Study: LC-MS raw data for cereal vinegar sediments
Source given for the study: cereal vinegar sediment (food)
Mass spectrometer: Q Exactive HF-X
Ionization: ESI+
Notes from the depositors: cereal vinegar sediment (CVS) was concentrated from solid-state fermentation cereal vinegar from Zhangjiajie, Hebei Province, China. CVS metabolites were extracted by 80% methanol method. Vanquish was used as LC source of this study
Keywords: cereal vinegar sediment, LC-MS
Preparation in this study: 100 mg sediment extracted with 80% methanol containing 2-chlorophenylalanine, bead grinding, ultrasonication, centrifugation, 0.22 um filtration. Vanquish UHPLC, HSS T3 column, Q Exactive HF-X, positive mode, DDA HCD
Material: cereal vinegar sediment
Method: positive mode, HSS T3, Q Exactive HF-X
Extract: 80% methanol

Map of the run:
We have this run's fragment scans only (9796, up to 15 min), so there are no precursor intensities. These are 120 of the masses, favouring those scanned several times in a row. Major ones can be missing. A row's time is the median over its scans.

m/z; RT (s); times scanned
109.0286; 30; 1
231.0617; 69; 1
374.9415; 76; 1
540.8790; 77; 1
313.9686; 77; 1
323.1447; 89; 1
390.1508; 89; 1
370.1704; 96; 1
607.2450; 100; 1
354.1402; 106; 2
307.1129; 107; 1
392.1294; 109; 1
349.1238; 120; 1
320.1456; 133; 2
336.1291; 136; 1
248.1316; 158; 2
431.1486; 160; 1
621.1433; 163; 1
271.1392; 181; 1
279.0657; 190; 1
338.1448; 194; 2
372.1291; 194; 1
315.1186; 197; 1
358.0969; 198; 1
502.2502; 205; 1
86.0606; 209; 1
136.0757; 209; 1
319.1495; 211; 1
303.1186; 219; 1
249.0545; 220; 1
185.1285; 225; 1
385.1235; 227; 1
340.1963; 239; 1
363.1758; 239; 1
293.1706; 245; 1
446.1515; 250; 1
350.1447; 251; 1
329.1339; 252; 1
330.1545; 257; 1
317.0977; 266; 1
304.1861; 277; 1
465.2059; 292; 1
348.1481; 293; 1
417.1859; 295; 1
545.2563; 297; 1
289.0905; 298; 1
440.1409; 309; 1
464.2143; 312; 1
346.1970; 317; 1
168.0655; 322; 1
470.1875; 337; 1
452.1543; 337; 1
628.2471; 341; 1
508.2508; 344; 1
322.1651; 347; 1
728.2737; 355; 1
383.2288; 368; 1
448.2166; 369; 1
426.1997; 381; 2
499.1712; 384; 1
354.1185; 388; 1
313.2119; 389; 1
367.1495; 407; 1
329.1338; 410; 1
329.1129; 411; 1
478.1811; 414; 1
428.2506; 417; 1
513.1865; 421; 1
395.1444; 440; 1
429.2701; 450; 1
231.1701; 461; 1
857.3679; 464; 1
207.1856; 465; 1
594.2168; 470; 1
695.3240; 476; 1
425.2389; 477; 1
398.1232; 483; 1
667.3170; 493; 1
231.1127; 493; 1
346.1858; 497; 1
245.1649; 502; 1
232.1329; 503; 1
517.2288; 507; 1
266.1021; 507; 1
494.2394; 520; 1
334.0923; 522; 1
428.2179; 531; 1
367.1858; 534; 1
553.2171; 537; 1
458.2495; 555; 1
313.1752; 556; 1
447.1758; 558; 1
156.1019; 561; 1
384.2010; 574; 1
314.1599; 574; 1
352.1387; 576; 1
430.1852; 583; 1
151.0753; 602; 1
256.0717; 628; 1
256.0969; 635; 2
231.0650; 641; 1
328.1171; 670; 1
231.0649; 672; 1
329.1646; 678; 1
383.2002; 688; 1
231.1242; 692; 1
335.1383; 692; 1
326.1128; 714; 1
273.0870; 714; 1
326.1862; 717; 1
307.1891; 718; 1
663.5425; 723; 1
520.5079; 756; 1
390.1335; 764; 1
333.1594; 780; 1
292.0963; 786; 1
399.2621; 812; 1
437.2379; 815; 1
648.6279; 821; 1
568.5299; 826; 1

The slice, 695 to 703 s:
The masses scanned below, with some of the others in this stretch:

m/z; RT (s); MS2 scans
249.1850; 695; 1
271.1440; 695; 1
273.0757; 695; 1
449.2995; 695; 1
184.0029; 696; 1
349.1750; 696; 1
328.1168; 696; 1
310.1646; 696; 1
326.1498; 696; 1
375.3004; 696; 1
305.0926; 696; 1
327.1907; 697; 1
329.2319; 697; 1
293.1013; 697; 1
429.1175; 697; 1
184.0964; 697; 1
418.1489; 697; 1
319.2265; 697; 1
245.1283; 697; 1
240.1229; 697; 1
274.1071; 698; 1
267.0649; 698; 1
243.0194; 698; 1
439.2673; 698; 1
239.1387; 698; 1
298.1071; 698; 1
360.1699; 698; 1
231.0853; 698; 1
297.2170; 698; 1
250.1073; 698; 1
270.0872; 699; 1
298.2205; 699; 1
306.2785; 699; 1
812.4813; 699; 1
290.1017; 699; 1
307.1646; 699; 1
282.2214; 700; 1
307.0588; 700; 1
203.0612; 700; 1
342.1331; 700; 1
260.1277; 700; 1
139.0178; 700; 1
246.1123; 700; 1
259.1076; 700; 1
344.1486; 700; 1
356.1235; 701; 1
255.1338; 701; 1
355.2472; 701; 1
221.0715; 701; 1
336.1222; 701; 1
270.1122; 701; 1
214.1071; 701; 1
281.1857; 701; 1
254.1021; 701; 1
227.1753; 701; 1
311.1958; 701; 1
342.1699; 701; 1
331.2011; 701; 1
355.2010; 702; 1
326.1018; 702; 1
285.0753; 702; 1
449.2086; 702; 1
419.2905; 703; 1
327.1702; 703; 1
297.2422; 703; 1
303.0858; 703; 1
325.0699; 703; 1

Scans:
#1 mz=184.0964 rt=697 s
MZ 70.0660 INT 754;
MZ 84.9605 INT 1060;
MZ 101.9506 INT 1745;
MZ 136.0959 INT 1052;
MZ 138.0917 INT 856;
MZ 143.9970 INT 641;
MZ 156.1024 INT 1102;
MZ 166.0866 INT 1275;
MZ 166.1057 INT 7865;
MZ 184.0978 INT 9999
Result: Ion formula probably C9H14NO3+. A better scan would help confirm this.

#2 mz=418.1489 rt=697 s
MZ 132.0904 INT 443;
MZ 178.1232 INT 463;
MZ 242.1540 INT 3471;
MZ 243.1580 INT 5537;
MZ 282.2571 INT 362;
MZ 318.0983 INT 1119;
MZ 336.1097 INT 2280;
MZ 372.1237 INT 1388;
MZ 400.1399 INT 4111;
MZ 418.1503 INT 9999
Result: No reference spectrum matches. No confident formula. Precursor loses H2O to 400.1399.

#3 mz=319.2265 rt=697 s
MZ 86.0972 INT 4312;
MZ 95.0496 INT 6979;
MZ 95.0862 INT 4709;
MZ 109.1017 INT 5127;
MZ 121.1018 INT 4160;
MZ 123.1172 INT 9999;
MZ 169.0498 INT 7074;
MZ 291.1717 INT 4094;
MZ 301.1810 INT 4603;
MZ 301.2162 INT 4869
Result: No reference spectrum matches. No confident formula. Precursor loses H2O to 301.2162. By mass alone: 123.1172 C9H15+, 109.1017 C8H13+, 95.0862 C7H11+, 95.0496 C6H7O+, 86.0972 C5H12N+. Possible markers: 86.0972 (leucine or isoleucine immonium).

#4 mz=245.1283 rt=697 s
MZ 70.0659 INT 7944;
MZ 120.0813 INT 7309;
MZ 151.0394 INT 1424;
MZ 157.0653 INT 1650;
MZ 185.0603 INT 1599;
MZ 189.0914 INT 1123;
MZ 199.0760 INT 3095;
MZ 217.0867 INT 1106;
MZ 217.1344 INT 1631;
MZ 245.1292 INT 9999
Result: Ion formula C14H17N2O2+; adduct and structure open. Likely class: Carboxylic acids and derivatives.

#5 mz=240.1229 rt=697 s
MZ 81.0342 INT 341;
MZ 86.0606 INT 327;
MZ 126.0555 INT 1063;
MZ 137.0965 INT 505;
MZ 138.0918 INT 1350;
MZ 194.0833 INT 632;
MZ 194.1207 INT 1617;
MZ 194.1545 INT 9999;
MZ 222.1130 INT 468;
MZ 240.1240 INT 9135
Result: Ion formula probably C12H18NO4+.

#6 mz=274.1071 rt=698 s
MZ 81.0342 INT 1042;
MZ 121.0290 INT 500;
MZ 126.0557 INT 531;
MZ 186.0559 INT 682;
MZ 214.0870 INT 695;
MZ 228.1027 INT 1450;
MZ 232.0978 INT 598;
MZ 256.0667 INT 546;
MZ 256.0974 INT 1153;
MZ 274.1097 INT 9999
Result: C15H16NO4+; most likely C15H15NO4 as [M+H]+. No structure assigned.
Ranked candidates for C15H15NO4 [M+H]+: 2-[[2-(furan-2-yl)acetyl]amino]-3-phenylpropanoic acid, O=C(Cc1ccco1)NC(Cc1ccccc1)C(=O)O 19% | none of these 81%

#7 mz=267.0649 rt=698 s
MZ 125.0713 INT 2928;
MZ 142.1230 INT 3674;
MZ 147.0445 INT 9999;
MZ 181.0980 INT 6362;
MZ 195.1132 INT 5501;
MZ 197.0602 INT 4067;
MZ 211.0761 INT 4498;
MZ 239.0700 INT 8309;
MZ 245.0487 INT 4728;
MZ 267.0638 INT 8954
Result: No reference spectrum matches. No confident formula. By mass alone: 125.0713 C6H9N2O+.

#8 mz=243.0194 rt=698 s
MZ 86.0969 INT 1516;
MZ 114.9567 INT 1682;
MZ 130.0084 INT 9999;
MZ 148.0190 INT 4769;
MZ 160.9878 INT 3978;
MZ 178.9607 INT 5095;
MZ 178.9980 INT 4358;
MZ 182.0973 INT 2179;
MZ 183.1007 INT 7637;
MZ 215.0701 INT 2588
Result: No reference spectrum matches. No confident formula.

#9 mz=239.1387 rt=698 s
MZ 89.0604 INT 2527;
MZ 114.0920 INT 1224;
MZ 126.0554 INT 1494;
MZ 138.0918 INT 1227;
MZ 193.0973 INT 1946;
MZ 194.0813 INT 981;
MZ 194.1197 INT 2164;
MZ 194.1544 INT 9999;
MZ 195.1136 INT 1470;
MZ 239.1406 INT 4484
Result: Ion formula probably C12H19N2O3+.

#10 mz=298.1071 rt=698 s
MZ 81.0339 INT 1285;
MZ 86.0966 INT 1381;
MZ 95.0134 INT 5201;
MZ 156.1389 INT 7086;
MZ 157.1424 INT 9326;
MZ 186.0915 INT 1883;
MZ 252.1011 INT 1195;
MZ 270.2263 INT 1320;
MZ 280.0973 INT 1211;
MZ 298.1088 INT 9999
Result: Ion formula probably C17H16NO4+.

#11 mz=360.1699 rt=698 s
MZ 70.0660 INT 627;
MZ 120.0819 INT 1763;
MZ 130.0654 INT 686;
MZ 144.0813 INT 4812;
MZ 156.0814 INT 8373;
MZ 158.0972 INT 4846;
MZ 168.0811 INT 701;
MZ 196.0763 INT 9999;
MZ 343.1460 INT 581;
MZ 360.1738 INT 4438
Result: C22H22N3O2+; most likely C22H21N3O2 as [M+H]+. No structure assigned. Likely class: Indoles and derivatives.
Ranked candidates for C22H21N3O2 [M+H]+: Penicimine A, CC1c2[nH]c3ccccc3c2CC2C(=O)NC(Cc3ccccc3)C(=O)N21 46% | none of these 54%

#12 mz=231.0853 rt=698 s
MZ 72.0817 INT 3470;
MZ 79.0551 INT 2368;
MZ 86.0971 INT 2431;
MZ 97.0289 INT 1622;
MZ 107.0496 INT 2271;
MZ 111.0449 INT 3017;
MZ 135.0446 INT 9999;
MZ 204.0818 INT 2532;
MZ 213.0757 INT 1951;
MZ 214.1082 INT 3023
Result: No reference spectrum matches. No confident formula. Precursor loses H2O to 213.0757. By mass alone: 111.0449 C6H7O2+, 107.0496 C7H7O+, 97.0289 C5H5O2+, 79.0551 C6H7+, 72.0817 C4H10N+.

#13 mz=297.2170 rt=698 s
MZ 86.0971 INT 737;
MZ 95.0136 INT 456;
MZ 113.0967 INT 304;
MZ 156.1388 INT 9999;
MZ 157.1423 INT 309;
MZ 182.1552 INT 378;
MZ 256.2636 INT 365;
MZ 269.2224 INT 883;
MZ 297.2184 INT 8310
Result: Ion formula probably C16H29N2O3+. The call may need more than this one scan.

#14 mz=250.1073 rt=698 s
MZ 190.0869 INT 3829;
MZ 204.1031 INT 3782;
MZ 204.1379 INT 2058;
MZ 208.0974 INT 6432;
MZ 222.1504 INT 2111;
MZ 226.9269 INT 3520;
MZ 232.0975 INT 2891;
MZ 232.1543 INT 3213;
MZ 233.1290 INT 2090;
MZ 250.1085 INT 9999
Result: Ion formula C13H16NO4+; adduct and structure open.

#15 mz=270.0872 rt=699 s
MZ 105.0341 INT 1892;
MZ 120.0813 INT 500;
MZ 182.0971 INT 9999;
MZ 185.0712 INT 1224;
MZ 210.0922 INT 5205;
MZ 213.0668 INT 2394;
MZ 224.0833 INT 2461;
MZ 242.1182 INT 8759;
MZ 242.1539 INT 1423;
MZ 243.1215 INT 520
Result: C14H12N3O3+; most likely C14H11N3O3 as [M+H]+. No structure assigned. Likely class: Carboxylic acids and derivatives.
Ranked candidates for C14H11N3O3 [M+H]+: O=C(O)CNC(=O)c1cc2c(cn1)[nH]c1ccccc12 (in silico) 9% | O=C(O)CNC(=O)c1nccc2c1[nH]c1ccccc12 (in silico) 3% | none of these 88%

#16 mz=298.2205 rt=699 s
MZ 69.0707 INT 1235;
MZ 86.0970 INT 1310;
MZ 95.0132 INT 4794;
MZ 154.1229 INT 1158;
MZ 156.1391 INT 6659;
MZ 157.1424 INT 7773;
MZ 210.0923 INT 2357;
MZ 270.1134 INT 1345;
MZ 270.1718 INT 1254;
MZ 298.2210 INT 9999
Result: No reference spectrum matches. No confident formula. By mass alone: 156.1391 C9H18NO+, 95.0132 C5H3O2+, 86.0970 C5H12N+, 69.0707 C5H9+. Possible markers: 86.0970 (leucine or isoleucine immonium).

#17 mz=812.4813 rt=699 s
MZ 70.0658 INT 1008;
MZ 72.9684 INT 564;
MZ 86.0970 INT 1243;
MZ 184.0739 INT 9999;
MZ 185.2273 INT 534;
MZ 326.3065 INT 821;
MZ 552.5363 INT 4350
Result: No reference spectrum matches. No confident formula. By mass alone: 86.0970 C5H12N+, 70.0658 C4H8N+.

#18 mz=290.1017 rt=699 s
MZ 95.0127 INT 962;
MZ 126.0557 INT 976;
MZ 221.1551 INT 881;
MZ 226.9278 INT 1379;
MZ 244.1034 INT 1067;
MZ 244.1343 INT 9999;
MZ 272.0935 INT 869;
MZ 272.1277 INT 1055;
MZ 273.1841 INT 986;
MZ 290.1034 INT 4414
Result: Ion formula probably C15H16NO5+. The call may need more than this one scan. Much of the strong signal is not assigned to this ion.

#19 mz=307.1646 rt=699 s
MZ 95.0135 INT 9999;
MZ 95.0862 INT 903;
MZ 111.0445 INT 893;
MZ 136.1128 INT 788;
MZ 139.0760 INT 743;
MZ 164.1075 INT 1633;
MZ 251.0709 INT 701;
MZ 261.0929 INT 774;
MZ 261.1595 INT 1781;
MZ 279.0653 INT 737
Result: Ion formula probably C16H23N2O4+. Another ion of the same compound would help confirm this.

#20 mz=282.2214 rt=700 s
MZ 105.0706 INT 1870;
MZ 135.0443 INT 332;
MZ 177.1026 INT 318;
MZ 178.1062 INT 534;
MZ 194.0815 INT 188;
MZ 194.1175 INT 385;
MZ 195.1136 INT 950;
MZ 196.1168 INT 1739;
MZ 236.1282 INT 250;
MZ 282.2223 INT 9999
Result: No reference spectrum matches. No confident formula. By mass alone: 105.0706 C8H9+.

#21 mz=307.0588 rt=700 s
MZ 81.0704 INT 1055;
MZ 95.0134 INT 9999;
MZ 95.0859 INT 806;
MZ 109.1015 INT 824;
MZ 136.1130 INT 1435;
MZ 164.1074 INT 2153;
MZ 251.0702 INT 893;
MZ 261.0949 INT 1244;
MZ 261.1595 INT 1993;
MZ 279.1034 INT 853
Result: Ion formula probably C16H12NaO5+. Another ion of the same compound would help confirm this.

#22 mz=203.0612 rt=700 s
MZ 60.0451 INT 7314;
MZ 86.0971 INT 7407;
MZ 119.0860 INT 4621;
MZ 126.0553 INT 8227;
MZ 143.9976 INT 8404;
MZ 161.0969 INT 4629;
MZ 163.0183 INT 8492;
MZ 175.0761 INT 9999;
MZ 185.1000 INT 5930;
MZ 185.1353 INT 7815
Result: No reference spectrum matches. No confident formula. By mass alone: 126.0553 C6H8NO2+, 60.0451 C2H6NO+.

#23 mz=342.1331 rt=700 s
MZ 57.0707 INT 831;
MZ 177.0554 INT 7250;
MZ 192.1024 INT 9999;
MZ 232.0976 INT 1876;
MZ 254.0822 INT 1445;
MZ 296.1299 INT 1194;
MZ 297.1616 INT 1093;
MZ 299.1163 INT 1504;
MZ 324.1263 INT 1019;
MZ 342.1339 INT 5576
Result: C19H20NO5+; most likely C19H19NO5 as [M+H]+. No structure assigned.

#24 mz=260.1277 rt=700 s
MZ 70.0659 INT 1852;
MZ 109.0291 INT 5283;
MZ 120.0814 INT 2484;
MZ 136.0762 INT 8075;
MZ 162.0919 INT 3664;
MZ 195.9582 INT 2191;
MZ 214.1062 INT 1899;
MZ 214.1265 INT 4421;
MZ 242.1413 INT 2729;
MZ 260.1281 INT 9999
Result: Ion formula probably C15H18NO3+. Possibly formed in the source.

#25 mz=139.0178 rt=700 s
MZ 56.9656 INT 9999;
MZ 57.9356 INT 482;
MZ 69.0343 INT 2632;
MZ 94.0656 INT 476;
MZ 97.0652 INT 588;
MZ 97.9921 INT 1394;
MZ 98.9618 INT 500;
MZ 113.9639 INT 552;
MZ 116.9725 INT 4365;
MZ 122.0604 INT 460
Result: Reads as inorganic or metal-containing ion.

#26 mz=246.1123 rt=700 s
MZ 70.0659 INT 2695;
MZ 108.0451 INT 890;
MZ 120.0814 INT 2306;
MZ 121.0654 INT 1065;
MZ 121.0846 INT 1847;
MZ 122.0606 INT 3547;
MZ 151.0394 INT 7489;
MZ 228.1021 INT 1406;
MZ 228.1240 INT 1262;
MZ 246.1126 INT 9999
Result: Ion formula C14H16NO3+; adduct and structure open.

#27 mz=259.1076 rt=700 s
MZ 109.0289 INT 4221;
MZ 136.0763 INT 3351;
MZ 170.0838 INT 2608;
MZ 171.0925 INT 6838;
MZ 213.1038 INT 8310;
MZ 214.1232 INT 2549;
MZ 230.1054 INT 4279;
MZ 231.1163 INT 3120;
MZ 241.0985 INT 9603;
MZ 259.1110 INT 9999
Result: Ion formula C14H15N2O3+; adduct and structure open.

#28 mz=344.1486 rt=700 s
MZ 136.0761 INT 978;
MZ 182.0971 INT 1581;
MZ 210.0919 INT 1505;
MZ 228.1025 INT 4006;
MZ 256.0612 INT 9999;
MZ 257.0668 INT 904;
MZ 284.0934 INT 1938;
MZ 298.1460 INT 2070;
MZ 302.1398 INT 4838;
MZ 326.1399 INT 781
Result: C19H22NO5+; most likely C19H21NO5 as [M+H]+. No structure assigned.

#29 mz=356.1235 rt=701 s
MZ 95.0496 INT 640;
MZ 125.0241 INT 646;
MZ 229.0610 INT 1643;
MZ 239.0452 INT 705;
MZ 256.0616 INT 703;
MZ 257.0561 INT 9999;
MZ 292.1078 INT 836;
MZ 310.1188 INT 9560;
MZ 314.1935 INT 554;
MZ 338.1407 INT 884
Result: Ion C18H18N3O5+; neutral C18H17N3O5, RDBE 12; structure open.

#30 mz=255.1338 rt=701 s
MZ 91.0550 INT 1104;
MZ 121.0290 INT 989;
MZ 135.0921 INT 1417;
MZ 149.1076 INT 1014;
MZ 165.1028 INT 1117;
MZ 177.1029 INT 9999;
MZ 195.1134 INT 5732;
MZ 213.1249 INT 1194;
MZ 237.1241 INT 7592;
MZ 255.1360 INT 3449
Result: C12H19N2O4+; most likely C12H18N2O4 as [M+H]+. No structure assigned.

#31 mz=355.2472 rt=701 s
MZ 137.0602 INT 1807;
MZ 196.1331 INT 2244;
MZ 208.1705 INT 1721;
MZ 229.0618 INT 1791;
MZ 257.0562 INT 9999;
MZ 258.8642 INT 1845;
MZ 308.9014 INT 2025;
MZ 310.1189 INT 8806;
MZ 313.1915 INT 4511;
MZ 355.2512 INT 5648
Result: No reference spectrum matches. No confident formula.

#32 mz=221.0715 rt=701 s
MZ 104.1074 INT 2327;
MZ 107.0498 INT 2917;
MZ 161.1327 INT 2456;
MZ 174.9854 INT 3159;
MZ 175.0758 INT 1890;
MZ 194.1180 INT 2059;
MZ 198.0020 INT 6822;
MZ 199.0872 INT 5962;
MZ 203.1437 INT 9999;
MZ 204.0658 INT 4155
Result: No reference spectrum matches. No confident formula. By mass alone: 107.0498 C7H7O+.

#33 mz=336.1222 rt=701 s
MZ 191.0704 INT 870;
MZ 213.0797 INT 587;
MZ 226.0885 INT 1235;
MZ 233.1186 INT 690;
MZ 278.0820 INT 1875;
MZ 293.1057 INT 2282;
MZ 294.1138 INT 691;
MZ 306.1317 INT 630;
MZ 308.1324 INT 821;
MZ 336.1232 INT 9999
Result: Ion formula probably C20H18NO4+. A better scan would help confirm this.

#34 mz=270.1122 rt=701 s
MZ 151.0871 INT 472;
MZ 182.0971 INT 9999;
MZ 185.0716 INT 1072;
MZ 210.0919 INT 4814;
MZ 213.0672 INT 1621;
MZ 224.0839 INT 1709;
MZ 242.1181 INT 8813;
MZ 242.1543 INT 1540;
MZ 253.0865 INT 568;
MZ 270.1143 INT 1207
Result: Ion formula C16H16NO3+; adduct and structure open.

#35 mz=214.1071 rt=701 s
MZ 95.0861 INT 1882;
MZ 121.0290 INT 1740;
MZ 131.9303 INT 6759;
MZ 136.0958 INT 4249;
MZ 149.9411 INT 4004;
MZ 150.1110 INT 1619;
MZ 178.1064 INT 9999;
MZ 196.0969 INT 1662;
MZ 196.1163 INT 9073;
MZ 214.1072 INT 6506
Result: Ion formula probably C10H16NO4+. A better scan would help confirm this.

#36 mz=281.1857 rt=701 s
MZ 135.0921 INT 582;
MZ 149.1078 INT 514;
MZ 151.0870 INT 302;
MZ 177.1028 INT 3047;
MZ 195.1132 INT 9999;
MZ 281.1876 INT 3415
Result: Ion formula C15H25N2O3+; adduct and structure open.

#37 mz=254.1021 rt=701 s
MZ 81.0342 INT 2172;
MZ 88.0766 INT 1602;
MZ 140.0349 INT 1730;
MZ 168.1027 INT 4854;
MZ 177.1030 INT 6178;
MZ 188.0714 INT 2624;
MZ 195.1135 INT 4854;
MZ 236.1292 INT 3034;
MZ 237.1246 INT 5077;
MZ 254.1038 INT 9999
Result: Ion formula probably C12H16NO5+. Another ion of the same compound would help confirm this.

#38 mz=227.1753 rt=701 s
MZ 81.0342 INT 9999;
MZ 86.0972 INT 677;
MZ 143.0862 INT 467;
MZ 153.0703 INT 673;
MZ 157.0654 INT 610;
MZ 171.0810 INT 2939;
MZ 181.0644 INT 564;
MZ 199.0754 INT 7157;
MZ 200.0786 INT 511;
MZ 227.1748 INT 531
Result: C12H23N2O2+; most likely C12H22N2O2 as [M+H]+. No structure assigned.

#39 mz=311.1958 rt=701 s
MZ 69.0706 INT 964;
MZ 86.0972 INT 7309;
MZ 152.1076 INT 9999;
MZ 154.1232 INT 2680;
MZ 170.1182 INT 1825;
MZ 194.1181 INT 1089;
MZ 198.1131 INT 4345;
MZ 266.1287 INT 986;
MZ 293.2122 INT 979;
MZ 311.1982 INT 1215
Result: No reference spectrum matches. Tentative formulas, best first: C16H27N2O4+ 0.30. By mass alone: 170.1182 C9H16NO2+, 154.1232 C9H16NO+, 152.1076 C9H14NO+, 86.0972 C5H12N+, 69.0706 C5H9+. Possible markers: 86.0972 (leucine or isoleucine immonium).

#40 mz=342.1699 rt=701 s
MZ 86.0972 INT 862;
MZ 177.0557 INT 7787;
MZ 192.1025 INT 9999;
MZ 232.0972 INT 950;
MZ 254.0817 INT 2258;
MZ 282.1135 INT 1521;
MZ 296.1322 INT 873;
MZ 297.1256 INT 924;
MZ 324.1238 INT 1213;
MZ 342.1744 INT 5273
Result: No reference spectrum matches. Tentative formulas, best first: C20H24NO4+ 0.95. By mass alone: 86.0972 C5H12N+.

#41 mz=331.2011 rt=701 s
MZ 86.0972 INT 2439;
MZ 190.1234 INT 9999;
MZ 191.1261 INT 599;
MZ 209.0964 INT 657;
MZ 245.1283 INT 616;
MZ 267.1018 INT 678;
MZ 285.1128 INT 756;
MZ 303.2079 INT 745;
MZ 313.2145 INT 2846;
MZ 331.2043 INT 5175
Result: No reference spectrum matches. Tentative formulas, best first: C19H27N2O3+ 0.35. By mass alone: 86.0972 C5H12N+. Possible markers: 86.0972 (leucine or isoleucine immonium).

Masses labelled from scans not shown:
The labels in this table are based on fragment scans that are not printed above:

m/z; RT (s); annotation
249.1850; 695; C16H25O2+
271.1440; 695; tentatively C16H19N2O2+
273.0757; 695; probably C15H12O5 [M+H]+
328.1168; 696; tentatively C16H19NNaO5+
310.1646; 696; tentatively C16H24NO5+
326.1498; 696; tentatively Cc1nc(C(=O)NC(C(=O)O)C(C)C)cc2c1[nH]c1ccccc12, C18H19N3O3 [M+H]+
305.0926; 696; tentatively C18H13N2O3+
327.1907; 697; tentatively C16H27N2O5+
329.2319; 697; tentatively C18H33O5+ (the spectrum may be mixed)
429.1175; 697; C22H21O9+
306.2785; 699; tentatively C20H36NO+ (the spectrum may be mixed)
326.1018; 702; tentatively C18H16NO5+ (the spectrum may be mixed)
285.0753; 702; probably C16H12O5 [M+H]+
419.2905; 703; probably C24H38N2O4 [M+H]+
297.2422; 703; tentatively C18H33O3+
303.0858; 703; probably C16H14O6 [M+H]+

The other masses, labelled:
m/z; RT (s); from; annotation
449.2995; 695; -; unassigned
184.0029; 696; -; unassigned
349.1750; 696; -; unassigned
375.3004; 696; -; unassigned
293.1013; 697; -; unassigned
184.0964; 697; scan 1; tentatively C9H14NO3+
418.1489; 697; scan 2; unassigned
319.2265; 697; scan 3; unassigned
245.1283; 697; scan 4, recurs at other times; C14H17N2O2+ (perhaps background, or a peak's tail)
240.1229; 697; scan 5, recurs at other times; tentatively C12H18NO4+ (perhaps background, or a peak's tail)
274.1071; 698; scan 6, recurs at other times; probably C15H15NO4 [M+H]+ (perhaps background, or a peak's tail)
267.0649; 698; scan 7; unassigned
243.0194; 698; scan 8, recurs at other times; unassigned (perhaps background, or a peak's tail)
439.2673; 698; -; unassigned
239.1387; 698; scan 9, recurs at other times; tentatively C12H19N2O3+ (perhaps background, or a peak's tail)
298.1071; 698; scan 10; tentatively C17H16NO4+
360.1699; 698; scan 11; probably C22H21N3O2 [M+H]+
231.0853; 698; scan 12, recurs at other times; unassigned (perhaps background, or a peak's tail)
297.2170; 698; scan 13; tentatively C16H29N2O3+
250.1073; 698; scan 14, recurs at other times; C13H16NO4+ (perhaps background, or a peak's tail)
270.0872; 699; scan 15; probably C14H11N3O3 [M+H]+
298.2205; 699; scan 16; unassigned
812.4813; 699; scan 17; unassigned
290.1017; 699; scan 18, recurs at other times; tentatively C15H16NO5+ (the spectrum may be mixed) (perhaps background, or a peak's tail)
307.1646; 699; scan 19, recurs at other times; tentatively C16H23N2O4+ (perhaps background, or a peak's tail)
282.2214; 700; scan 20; unassigned
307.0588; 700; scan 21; tentatively C16H12NaO5+
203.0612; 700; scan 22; unassigned
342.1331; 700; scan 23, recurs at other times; probably C19H19NO5 [M+H]+ (perhaps background, or a peak's tail)
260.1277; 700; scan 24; tentatively C15H18NO3+
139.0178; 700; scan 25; probably an inorganic or metal-containing ion
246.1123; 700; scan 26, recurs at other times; C14H16NO3+ (perhaps background, or a peak's tail)
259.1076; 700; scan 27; C14H15N2O3+
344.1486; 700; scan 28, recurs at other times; probably C19H21NO5 [M+H]+ (perhaps background, or a peak's tail)
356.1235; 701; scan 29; C18H18N3O5+
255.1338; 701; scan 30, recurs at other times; probably C12H18N2O4 [M+H]+ (perhaps background, or a peak's tail)
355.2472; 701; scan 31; unassigned
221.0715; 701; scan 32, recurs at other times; unassigned (perhaps background, or a peak's tail)
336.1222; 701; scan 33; tentatively C20H18NO4+
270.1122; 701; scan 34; C16H16NO3+
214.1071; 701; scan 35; tentatively C10H16NO4+
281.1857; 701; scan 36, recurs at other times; C15H25N2O3+ (perhaps background, or a peak's tail)
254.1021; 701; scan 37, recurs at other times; tentatively C12H16NO5+ (perhaps background, or a peak's tail)
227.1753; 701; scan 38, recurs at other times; probably C12H22N2O2 [M+H]+ (perhaps background, or a peak's tail)
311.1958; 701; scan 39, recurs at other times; unassigned (perhaps background, or a peak's tail)
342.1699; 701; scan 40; unassigned
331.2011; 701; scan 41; unassigned
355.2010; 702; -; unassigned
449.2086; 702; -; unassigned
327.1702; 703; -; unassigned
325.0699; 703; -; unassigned